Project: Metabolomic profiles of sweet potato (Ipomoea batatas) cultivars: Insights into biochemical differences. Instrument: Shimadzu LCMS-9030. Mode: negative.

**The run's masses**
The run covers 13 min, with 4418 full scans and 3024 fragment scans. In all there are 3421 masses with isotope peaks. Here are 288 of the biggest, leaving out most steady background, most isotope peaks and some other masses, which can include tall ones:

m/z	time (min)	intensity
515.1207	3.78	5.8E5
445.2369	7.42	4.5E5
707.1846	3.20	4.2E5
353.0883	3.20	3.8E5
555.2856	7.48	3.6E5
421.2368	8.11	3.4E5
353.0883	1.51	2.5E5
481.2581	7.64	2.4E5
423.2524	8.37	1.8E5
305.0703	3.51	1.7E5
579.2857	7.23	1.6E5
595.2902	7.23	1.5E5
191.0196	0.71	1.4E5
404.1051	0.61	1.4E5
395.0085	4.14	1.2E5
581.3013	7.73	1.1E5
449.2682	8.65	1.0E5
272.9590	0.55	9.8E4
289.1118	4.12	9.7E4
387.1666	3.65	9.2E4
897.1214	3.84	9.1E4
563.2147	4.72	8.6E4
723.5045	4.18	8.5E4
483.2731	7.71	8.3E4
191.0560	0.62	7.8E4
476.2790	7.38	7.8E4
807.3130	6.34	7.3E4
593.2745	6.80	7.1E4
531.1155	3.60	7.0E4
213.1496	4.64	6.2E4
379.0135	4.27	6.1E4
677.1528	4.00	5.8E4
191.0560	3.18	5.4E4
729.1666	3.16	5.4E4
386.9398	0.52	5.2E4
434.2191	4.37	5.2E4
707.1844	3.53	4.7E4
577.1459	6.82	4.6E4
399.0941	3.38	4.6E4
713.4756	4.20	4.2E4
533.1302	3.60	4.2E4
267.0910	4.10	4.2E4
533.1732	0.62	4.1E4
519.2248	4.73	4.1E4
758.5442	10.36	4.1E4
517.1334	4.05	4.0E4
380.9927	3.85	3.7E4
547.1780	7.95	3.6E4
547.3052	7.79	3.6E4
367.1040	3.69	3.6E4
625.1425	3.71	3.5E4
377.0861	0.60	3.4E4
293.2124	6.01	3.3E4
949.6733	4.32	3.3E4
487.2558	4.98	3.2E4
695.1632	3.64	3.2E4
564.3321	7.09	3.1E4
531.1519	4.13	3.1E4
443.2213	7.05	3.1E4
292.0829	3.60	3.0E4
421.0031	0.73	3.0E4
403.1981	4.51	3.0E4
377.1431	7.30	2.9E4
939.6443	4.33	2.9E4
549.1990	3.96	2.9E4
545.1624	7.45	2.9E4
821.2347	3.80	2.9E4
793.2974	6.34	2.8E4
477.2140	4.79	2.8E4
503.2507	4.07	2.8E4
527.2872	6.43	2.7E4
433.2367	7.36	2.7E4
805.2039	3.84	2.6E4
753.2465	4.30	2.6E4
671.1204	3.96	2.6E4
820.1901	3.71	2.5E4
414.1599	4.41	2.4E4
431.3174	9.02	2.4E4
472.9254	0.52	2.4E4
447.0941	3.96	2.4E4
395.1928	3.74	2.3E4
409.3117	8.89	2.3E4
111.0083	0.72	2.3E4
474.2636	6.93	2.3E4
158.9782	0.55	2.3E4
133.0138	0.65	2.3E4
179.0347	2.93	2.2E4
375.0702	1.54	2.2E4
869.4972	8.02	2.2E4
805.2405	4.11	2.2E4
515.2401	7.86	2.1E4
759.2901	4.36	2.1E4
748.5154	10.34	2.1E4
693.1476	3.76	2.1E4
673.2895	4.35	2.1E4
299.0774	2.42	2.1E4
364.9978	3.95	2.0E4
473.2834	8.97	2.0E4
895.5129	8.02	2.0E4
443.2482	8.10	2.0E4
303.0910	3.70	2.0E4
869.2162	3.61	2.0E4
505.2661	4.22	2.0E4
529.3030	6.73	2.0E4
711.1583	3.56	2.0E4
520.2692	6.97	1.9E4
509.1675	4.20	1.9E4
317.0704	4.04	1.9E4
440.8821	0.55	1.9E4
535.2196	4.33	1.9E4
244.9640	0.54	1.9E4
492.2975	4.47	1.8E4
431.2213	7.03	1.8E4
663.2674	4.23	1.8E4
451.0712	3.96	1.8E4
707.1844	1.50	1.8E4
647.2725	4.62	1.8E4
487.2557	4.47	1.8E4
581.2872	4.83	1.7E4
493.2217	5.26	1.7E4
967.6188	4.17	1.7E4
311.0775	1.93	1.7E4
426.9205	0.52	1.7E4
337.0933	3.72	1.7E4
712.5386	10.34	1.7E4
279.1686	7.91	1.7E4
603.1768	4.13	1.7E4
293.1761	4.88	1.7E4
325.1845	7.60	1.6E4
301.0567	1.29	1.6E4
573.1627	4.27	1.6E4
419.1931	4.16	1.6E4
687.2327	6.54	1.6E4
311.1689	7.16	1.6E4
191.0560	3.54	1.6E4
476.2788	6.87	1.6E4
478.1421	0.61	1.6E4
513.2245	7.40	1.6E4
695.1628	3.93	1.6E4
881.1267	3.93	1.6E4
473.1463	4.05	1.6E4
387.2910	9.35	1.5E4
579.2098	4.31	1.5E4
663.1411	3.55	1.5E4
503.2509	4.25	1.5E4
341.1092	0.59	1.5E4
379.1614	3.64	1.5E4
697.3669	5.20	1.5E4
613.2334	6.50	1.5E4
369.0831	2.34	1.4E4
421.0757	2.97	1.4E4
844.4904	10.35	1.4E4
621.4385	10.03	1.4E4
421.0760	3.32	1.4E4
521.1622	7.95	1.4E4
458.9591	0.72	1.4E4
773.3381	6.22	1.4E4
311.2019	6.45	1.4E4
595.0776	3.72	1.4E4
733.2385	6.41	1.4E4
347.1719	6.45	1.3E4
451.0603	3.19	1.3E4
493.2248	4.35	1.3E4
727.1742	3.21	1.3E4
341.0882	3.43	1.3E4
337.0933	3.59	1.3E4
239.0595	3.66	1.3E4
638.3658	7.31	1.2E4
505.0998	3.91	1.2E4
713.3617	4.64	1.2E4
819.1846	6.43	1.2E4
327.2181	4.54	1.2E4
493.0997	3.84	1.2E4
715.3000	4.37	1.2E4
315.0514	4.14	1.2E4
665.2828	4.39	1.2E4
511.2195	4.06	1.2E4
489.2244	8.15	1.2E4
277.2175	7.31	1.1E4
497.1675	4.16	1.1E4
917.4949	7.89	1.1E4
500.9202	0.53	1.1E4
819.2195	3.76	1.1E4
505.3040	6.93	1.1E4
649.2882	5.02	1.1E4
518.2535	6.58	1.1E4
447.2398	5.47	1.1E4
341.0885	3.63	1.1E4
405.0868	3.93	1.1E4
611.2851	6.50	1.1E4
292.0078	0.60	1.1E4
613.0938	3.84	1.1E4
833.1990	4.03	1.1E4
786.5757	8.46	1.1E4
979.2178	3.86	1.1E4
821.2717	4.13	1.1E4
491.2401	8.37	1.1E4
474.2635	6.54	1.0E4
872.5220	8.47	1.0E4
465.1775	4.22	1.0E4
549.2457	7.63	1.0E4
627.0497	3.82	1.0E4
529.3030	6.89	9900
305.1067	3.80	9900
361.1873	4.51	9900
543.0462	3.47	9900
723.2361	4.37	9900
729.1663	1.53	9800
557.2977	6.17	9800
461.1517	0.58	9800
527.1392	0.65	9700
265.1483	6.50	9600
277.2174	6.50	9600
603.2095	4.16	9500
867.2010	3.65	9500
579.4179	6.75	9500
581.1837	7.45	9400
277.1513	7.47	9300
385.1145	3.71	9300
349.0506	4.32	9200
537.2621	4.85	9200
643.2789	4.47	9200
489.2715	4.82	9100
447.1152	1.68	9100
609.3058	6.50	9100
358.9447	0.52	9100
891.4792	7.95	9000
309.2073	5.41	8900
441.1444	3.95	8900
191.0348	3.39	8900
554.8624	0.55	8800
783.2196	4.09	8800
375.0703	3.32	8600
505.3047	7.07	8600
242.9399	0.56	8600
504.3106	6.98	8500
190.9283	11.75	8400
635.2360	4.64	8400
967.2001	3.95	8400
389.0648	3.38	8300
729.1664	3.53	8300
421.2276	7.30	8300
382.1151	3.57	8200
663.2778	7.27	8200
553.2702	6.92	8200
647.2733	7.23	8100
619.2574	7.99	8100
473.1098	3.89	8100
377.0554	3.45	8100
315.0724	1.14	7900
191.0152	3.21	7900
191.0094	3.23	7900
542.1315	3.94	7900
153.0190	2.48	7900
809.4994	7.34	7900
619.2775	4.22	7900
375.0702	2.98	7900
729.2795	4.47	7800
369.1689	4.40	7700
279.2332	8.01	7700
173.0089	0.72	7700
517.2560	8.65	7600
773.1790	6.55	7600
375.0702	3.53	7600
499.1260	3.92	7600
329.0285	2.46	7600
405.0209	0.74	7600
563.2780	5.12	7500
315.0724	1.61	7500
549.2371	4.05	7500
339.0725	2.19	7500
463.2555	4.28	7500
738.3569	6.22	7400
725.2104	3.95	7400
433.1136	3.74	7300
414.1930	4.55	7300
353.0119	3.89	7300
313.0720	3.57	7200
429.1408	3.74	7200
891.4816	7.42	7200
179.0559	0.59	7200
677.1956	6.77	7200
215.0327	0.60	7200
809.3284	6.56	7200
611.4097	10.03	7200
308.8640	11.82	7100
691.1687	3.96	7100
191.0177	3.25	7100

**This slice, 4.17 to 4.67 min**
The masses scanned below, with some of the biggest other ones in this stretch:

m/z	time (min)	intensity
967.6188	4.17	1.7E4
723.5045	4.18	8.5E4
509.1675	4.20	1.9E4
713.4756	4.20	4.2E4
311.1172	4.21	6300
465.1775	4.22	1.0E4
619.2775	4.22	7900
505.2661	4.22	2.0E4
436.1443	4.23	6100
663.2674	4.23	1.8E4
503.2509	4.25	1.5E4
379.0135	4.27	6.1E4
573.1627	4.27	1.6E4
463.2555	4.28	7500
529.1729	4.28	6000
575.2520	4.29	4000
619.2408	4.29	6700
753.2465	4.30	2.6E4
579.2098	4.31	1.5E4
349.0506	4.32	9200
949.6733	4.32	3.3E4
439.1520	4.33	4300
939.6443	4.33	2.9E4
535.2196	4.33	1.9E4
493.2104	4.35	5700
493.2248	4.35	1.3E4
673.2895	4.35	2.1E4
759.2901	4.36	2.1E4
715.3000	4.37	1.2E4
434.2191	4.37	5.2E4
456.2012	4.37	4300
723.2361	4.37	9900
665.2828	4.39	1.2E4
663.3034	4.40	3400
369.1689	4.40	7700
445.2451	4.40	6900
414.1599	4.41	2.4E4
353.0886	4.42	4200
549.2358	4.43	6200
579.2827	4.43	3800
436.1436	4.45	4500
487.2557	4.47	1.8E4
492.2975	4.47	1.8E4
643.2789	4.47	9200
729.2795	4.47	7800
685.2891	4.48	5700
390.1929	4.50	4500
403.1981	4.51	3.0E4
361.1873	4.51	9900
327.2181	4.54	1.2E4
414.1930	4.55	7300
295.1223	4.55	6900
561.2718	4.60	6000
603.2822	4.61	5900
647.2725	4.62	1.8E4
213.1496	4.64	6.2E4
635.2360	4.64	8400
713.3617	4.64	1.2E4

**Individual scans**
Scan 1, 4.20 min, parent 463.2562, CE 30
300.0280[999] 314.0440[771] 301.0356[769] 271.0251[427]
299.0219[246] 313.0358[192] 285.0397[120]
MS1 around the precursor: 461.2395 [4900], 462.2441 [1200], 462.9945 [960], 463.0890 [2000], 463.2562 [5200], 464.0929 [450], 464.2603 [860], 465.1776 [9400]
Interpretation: Ion formula probably C22H39O10-. This scan alone may not settle the call. Some main peaks are unassigned, so the spectrum may be mixed.

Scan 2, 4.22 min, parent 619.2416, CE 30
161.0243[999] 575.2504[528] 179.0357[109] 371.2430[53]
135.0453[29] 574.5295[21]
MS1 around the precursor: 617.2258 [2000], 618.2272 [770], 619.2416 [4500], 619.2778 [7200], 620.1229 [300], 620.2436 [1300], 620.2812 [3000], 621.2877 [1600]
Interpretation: Ion formula probably C31H39O13-. The spectrum may be mixed.
Assigned peaks: 161.0243: C9H5O3-; 179.0357: C9H7O4-; 575.2504: C30H39O11- (loss of CO2)

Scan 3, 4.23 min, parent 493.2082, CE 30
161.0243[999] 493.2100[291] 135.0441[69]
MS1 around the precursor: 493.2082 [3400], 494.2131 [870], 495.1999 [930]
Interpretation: C25H33O10-; most likely C25H34O10 as [M-H]-. No structure assigned.
Assigned peaks: 135.0441: C8H7O2-; 161.0243: C9H5O3-; 493.2100: C25H33O10- (precursor)

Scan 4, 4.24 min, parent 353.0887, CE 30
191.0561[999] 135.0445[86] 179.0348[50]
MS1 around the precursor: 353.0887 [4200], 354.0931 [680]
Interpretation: [M-H]- of C16H18O9: Chlorogenic Acid, O=C(C=Cc1ccc(O)c(O)c1)OC1CC(O)(C(=O)O)CC(O)C1O, or an isomer much like it. Class: Cinnamic acids and derivatives.
Assigned peaks: 135.0445: C8H7O2-; 179.0348: C9H7O4- (loss of C7H10O5); 191.0561: C7H11O6- (loss of C9H6O3)
Ranked candidates for C16H18O9 [M-H]-: Chlorogenic Acid, O=C(C=Cc1ccc(O)c(O)c1)OC1CC(O)(C(=O)O)CC(O)C1O: 42%; Cryptochlorogenic acid, O=C(C=Cc1ccc(O)c(O)c1)OC1C(O)CC(O)(C(=O)O)CC1O: 4%; none of these: 54%

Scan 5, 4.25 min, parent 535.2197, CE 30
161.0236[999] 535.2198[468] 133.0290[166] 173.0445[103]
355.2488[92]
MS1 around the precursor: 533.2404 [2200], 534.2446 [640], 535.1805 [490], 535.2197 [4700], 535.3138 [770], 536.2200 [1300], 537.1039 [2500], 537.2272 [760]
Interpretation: Ion formula probably C27H35O11-.
Assigned peaks: 133.0290: C8H5O2-; 161.0236: C9H5O3-; 173.0445: C7H9O5-; 535.2198: C27H35O11- (precursor)

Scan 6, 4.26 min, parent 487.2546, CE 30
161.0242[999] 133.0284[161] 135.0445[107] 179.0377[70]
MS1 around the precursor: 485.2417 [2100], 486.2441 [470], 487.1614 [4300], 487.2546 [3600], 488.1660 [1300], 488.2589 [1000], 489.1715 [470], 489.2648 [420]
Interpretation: Ion formula probably C24H39O10-. The spectrum may be mixed.
Assigned peaks: 133.0284: C8H5O2-; 135.0445: C8H7O2-; 161.0242: C9H5O3-

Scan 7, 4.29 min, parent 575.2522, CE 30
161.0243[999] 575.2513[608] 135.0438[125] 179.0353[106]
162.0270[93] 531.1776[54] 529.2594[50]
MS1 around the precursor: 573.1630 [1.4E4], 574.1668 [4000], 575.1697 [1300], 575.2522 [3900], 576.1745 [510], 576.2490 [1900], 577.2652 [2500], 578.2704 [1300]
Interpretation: C30H39O11-; most likely C30H40O11 as [M-H]-. No structure assigned.
Assigned peaks: 161.0243: C9H5O3-; 179.0353: C9H7O4-; 575.2513: C30H39O11- (precursor)

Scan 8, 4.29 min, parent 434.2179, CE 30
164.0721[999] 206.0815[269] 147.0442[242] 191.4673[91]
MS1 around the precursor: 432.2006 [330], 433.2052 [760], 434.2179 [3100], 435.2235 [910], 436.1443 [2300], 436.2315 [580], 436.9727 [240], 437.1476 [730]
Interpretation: C23H32NO7-; most likely C23H33NO7 as [M-H]-. No structure assigned. Class: Carboxylic acids and derivatives.
Assigned peaks: 147.0442: C9H7O2-; 164.0721: C9H10NO2-; 206.0815: C11H12NO3-

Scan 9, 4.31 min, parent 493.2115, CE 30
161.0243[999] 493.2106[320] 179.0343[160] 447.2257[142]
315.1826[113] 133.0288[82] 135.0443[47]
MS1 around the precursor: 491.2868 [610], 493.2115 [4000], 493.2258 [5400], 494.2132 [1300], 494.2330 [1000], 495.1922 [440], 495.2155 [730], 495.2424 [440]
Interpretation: C25H33O10-; most likely C25H34O10 as [M-H]-. No structure assigned. The spectrum may be mixed.
Assigned peaks: 133.0288: C8H5O2-; 135.0443: C8H7O2-; 161.0243: C9H5O3-; 179.0343: C9H7O4-; 493.2106: C25H33O10- (precursor)

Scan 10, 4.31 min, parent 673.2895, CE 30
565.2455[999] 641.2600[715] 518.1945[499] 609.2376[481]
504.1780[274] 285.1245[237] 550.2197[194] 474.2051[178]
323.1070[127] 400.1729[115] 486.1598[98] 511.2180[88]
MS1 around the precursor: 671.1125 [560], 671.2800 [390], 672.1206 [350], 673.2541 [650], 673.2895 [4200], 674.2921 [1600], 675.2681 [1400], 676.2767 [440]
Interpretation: C36H41N4O9-; most likely C36H42N4O9 as [M-H]-. No structure assigned. Class: Tetrapyrroles and derivatives.
Assigned peaks: 285.1245: C16H17N2O3-; 323.1070: C23H15O2-; 400.1729: C17H26N3O8-; 504.1780: C27H26N3O7- (loss of C9H15NO2); 511.2180: C26H31N4O7- (loss of C10H10O2); 550.2197: C29H32N3O8- (loss of C7H9NO); 641.2600: C35H37N4O8- (loss of CH4O)

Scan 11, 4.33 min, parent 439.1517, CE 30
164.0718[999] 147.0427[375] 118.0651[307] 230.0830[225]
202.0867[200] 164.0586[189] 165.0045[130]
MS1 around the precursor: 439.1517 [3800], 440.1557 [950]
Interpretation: Ion formula probably C23H23N2O7-.
Assigned peaks: 164.0586: C8H8N2O2-•; 164.0718: C9H10NO2-; 165.0045: C4H5O7-; 202.0867: C12H12NO2-
Ranked candidates for C23H24N2O7 [M-H]-: bis[(2S)-2-amino-3-phenylpropanoyl] 2-oxopentanedioate, NC(Cc1ccccc1)C(=O)OC(=O)CCC(=O)C(=O)OC(=O)C(N)Cc1ccccc1: 7%; CCOc1cccc(C2NC(C)(C(=O)O)C3C(=O)N(c4ccccc4OC)C(=O)C23)c1O: 4%; none of these: 89%

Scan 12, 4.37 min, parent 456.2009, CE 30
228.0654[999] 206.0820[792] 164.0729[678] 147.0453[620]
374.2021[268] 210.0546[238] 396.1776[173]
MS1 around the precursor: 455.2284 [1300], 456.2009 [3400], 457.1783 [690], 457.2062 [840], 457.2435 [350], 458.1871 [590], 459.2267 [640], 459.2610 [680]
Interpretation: Elutes with scan 8, and together they fit one molecule, C23H33NO7, as [M-H]- there and [M+Na-2H]- here. That would make the ion C23H31NNaO7-.
Assigned peaks: 147.0453: C9H7O2-; 206.0820: C11H12NO3-; 228.0654: C13H10NO3-; 396.1776: C21H27NNaO5- (loss of C2H4O2)

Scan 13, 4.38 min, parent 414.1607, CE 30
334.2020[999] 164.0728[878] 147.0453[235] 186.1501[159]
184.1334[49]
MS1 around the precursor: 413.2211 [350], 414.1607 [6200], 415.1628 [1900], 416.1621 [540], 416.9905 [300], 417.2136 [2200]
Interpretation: C19H28NO7S-; most likely C19H29NO7S as [M-H]-. No structure assigned.
Assigned peaks: 147.0453: C9H7O2-; 184.1334: C10H18NO2-; 186.1501: C10H20NO2-; 334.2020: C19H28NO4- (loss of SO3)
Ranked candidates for C19H29NO7S [M-H]-: O=C(CCCCCCCCCOS(=O)(=O)O)NC(Cc1ccccc1)C(=O)O (in silico): 14%; none of these: 86%

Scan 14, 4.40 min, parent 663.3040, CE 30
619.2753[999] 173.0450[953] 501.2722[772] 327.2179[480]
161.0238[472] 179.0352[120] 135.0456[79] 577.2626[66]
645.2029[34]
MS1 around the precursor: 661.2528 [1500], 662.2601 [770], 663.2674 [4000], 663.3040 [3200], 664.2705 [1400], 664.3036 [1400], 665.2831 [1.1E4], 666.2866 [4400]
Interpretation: C34H47O13-; most likely C34H48O13 as [M-H]-. No structure assigned. The spectrum may be mixed.
Assigned peaks: 135.0456: C8H7O2-; 161.0238: C9H5O3-; 173.0450: C7H9O5-; 179.0352: C9H7O4-; 327.2179: C18H31O5-; 577.2626: C30H41O11- (loss of C4H6O2); 619.2753: C32H43O12- (loss of C2H4O)

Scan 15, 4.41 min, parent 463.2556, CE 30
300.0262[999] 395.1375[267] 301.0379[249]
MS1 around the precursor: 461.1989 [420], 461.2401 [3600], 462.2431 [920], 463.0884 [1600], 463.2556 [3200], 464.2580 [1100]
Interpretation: Ion formula probably C22H39O10-. This scan alone may not settle the call. Some main peaks are unassigned, so the spectrum may be mixed.

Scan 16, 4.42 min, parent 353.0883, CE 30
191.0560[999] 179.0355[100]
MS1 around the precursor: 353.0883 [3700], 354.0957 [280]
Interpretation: [M-H]- of C16H18O9, probably Chlorogenic Acid, O=C(C=Cc1ccc(O)c(O)c1)OC1CC(O)(C(=O)O)CC(O)C1O.
Assigned peaks: 179.0355: C9H7O4- caffeate; 191.0560: C7H11O6- quinate
Ranked candidates for C16H18O9 [M-H]-: Chlorogenic Acid, O=C(C=Cc1ccc(O)c(O)c1)OC1CC(O)(C(=O)O)CC(O)C1O: 78%; Cryptochlorogenic acid, O=C(C=Cc1ccc(O)c(O)c1)OC1C(O)CC(O)(C(=O)O)CC1O: 6%; 1-Caffeoylquinic acid, O=C(C=Cc1ccc(O)c(O)c1)OC1(C(=O)O)CC(O)C(O)C(O)C1: 5%; none of these: 11%

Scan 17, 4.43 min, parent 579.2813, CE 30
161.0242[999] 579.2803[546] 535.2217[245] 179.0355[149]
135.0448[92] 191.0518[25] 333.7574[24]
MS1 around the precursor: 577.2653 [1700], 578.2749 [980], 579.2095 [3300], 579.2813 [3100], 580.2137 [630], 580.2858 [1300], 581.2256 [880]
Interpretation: [M-H]- of C30H44O11; a weak lead is CC(C)C1(O)CCC2(C)C(OC3OC(COC(=O)C=Cc4ccc(O)c(O)c4)C(O)C(O)C3O)CCC(C)(O)C2C1 or something close to it. The spectrum may be mixed.
Assigned peaks: 135.0448: C8H7O2-; 161.0242: C9H5O3-; 179.0355: C9H7O4-; 579.2803: C30H43O11- (precursor)
Ranked candidates for C30H44O11 [M-H]-: CC(C)C1(O)CCC2(C)C(OC3OC(COC(=O)C=Cc4ccc(O)c(O)c4)C(O)C(O)C3O)CCC(C)(O)C2C1: 32%; CC(C)C1CCC2(C)C(O)CCC(C)(O)C2C1OC1OC(COC(=O)C=Cc2ccc(O)c(O)c2)C(O)C(O)C1O (in silico): 4%; none of these: 64%

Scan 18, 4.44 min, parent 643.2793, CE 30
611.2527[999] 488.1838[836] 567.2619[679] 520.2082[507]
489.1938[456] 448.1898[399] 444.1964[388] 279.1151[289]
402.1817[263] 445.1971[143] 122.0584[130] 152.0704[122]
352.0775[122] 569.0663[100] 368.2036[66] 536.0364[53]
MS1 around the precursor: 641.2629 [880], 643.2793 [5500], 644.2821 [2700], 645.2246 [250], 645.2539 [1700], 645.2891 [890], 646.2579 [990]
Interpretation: C35H39N4O8-; most likely C35H40N4O8 as [M-H]-. No structure assigned. Class: Tetrapyrroles and derivatives.
Assigned peaks: 152.0704: C6H8N4O-•; 402.1817: C24H24N3O3-; 444.1964: C31H26NO2- (loss of C4H13N3O6); 489.1938: C32H27NO4-•; 520.2082: C28H30N3O7- (loss of C7H9NO); 567.2619: C33H35N4O5- (loss of C2H4O3); 611.2527: C34H35N4O7- (loss of CH4O)

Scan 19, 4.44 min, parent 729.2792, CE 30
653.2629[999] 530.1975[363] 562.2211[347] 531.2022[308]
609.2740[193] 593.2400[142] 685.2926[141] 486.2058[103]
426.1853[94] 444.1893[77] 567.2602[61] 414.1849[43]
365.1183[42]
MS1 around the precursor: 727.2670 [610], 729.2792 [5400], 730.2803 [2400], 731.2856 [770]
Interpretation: C38H41N4O11-; most likely C38H42N4O11 as [M-H]-. No structure assigned.
Assigned peaks: 414.1849: C30H24NO-; 426.1853: C31H24NO-; 486.2058: C33H28NO3-; 530.1975: C34H28NO5- (loss of C4H13N3O6); 609.2740: C37H39NO7-•; 653.2629: C36H37N4O8- (loss of C2H4O3)
Ranked candidates for C38H42N4O11 [M-H]-: C=CC1=C(C)C(Cc2[nH]c(C3c4[nH]c(Cc5[nH]c(C=O)c(C)c5CCOC(=O)CC(=O)O)c(C)c4C(=O)C3C(=O)OC)c(CCC(=O)O)c2C)NC1=O (in silico): 17%; none of these: 83%

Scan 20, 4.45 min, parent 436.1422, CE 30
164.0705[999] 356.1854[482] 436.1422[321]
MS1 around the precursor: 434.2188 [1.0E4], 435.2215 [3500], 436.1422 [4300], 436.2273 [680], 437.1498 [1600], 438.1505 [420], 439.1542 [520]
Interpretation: C19H27NNaO7S-; most likely C19H29NO7S as [M+Na-2H]-. No structure assigned. Class: Carboxylic acids and derivatives. Another ion of the same compound would help confirm this.
Assigned peaks: 164.0705: C9H10NO2-; 356.1854: C19H27NNaO4- (loss of SO3); 436.1422: C19H27NNaO7S- (precursor)

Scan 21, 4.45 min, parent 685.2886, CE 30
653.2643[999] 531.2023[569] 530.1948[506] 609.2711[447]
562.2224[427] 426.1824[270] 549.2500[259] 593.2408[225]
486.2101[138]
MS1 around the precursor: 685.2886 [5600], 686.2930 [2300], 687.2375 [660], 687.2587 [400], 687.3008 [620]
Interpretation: C37H41N4O9-; most likely C37H42N4O9 as [M-H]-. No structure assigned. Class: Tetrapyrroles and derivatives.
Assigned peaks: 426.1824: C26H24N3O3-; 531.2023: C31H31O8- (loss of C6H10N4O); 562.2224: C35H32NO6- (loss of C2H9N3O3); 593.2408: C34H33N4O6- (loss of C3H8O3); 609.2711: C35H37N4O6- (loss of C2H4O3)
Ranked candidates for C37H42N4O9 [M-H]-: C=CC1=C(C)C(Cc2[nH]c(C3c4[nH]c(Cc5[nH]c(C=O)c(C)c5CCOC(C)=O)c(C)c4C(=O)C3C(=O)OC)c(CCC(=O)O)c2C)NC1=O (in silico): 20%; none of these: 80%

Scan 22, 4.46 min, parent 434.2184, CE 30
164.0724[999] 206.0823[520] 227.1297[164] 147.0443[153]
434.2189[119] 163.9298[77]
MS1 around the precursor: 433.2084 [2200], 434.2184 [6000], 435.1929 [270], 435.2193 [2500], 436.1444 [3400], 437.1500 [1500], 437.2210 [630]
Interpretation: C23H32NO7-; most likely C23H33NO7 as [M-H]-. No structure assigned. Class: Carboxylic acids and derivatives.
Assigned peaks: 147.0443: C9H7O2-; 164.0724: C9H10NO2-; 206.0823: C11H12NO3-; 434.2189: C23H32NO7- (precursor)

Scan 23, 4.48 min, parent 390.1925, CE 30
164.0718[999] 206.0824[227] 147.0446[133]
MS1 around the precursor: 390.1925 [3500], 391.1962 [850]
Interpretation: C21H28NO6-; most likely C21H29NO6 as [M-H]-. No structure assigned. This scan alone may not settle the call.
Assigned peaks: 147.0446: C9H7O2-; 164.0718: C9H10NO2-; 206.0824: C11H12NO3- (loss of C10H16O3)

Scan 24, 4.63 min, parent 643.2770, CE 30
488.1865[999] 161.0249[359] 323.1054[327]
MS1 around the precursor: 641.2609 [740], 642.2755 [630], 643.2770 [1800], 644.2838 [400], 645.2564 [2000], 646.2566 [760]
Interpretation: C35H39N4O8-; most likely C35H40N4O8 as [M-H]-. No structure assigned. Class: Tetrapyrroles and derivatives. This scan alone may not settle the call.
Assigned peaks: 161.0249: C9H5O3-; 323.1054: C21H13N3O-•; 488.1865: C32H26NO4-
Ranked candidates for C35H40N4O8 [M-H]-: C=CC1=C(C)C(Cc2[nH]c(C3c4[nH]c(Cc5[nH]c(C=O)c(C)c5CCO)c(C)c4C(=O)C3C(=O)OC)c(CCC(=O)O)c2C)NC1=O: 24%; none of these: 76%

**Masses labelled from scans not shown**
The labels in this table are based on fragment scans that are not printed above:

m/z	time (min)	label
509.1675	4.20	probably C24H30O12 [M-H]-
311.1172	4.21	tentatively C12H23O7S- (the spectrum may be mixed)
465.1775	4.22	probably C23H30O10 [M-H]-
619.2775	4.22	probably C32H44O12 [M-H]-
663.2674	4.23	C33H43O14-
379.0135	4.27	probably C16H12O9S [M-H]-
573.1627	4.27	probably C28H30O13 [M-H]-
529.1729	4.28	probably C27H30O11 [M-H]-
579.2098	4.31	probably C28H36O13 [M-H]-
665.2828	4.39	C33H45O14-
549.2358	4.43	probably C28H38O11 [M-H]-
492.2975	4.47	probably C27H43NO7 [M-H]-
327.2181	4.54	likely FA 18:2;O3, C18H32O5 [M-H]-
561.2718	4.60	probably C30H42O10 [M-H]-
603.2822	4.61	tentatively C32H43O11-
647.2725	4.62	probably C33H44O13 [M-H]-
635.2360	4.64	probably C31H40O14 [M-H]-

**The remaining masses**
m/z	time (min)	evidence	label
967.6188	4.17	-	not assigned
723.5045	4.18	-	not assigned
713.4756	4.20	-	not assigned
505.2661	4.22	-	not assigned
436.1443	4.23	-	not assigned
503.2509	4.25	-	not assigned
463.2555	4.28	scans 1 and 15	tentatively C22H39O10- (the spectrum may be mixed)
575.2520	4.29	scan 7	probably C30H40O11 [M-H]-
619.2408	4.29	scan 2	tentatively C31H39O13- (the spectrum may be mixed)
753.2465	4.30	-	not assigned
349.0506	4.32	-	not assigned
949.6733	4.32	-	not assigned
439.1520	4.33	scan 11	tentatively C23H23N2O7-
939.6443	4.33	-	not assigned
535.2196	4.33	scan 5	tentatively C27H35O11-
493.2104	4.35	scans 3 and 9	probably C25H34O10 [M-H]-
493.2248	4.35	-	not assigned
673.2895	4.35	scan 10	probably C36H42N4O9 [M-H]-
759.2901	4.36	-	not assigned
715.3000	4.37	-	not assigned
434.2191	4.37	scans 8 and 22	probably C23H33NO7 [M-H]-
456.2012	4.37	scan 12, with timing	probably [M+Na-2H]- of the molecule that gives 434.2191 (C23H33NO7)
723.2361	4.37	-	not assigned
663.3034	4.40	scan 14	probably C34H48O13 [M-H]- (the spectrum may be mixed)
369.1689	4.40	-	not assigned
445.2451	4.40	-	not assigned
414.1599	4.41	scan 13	probably C19H29NO7S [M-H]-
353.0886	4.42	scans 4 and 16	Chlorogenic Acid or an isomer, C16H18O9 [M-H]-
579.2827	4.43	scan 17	tentatively CC(C)C1(O)CCC2(C)C(OC3OC(COC(=O)C=Cc4ccc(O)c(O)c4)C(O)C(O)C3O)CCC(C)(O)C2C1 or an isomer, C30H44O11 [M-H]- (the spectrum may be mixed)
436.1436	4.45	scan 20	probably C19H29NO7S [M+Na-2H]-
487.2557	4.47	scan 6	tentatively C24H39O10- (the spectrum may be mixed)
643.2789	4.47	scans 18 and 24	probably C35H40N4O8 [M-H]-
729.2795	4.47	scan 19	probably C38H42N4O11 [M-H]-
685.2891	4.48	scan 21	probably C37H42N4O9 [M-H]-
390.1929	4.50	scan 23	probably C21H29NO6 [M-H]-
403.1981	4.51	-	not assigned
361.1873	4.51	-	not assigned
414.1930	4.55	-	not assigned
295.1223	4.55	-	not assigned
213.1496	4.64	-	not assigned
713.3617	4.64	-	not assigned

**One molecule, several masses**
- At 4.37 min, 2 masses probably come from one molecule, C23H33NO7: 434.2191 [M-H]- and 456.2012 [M+Na-2H]-.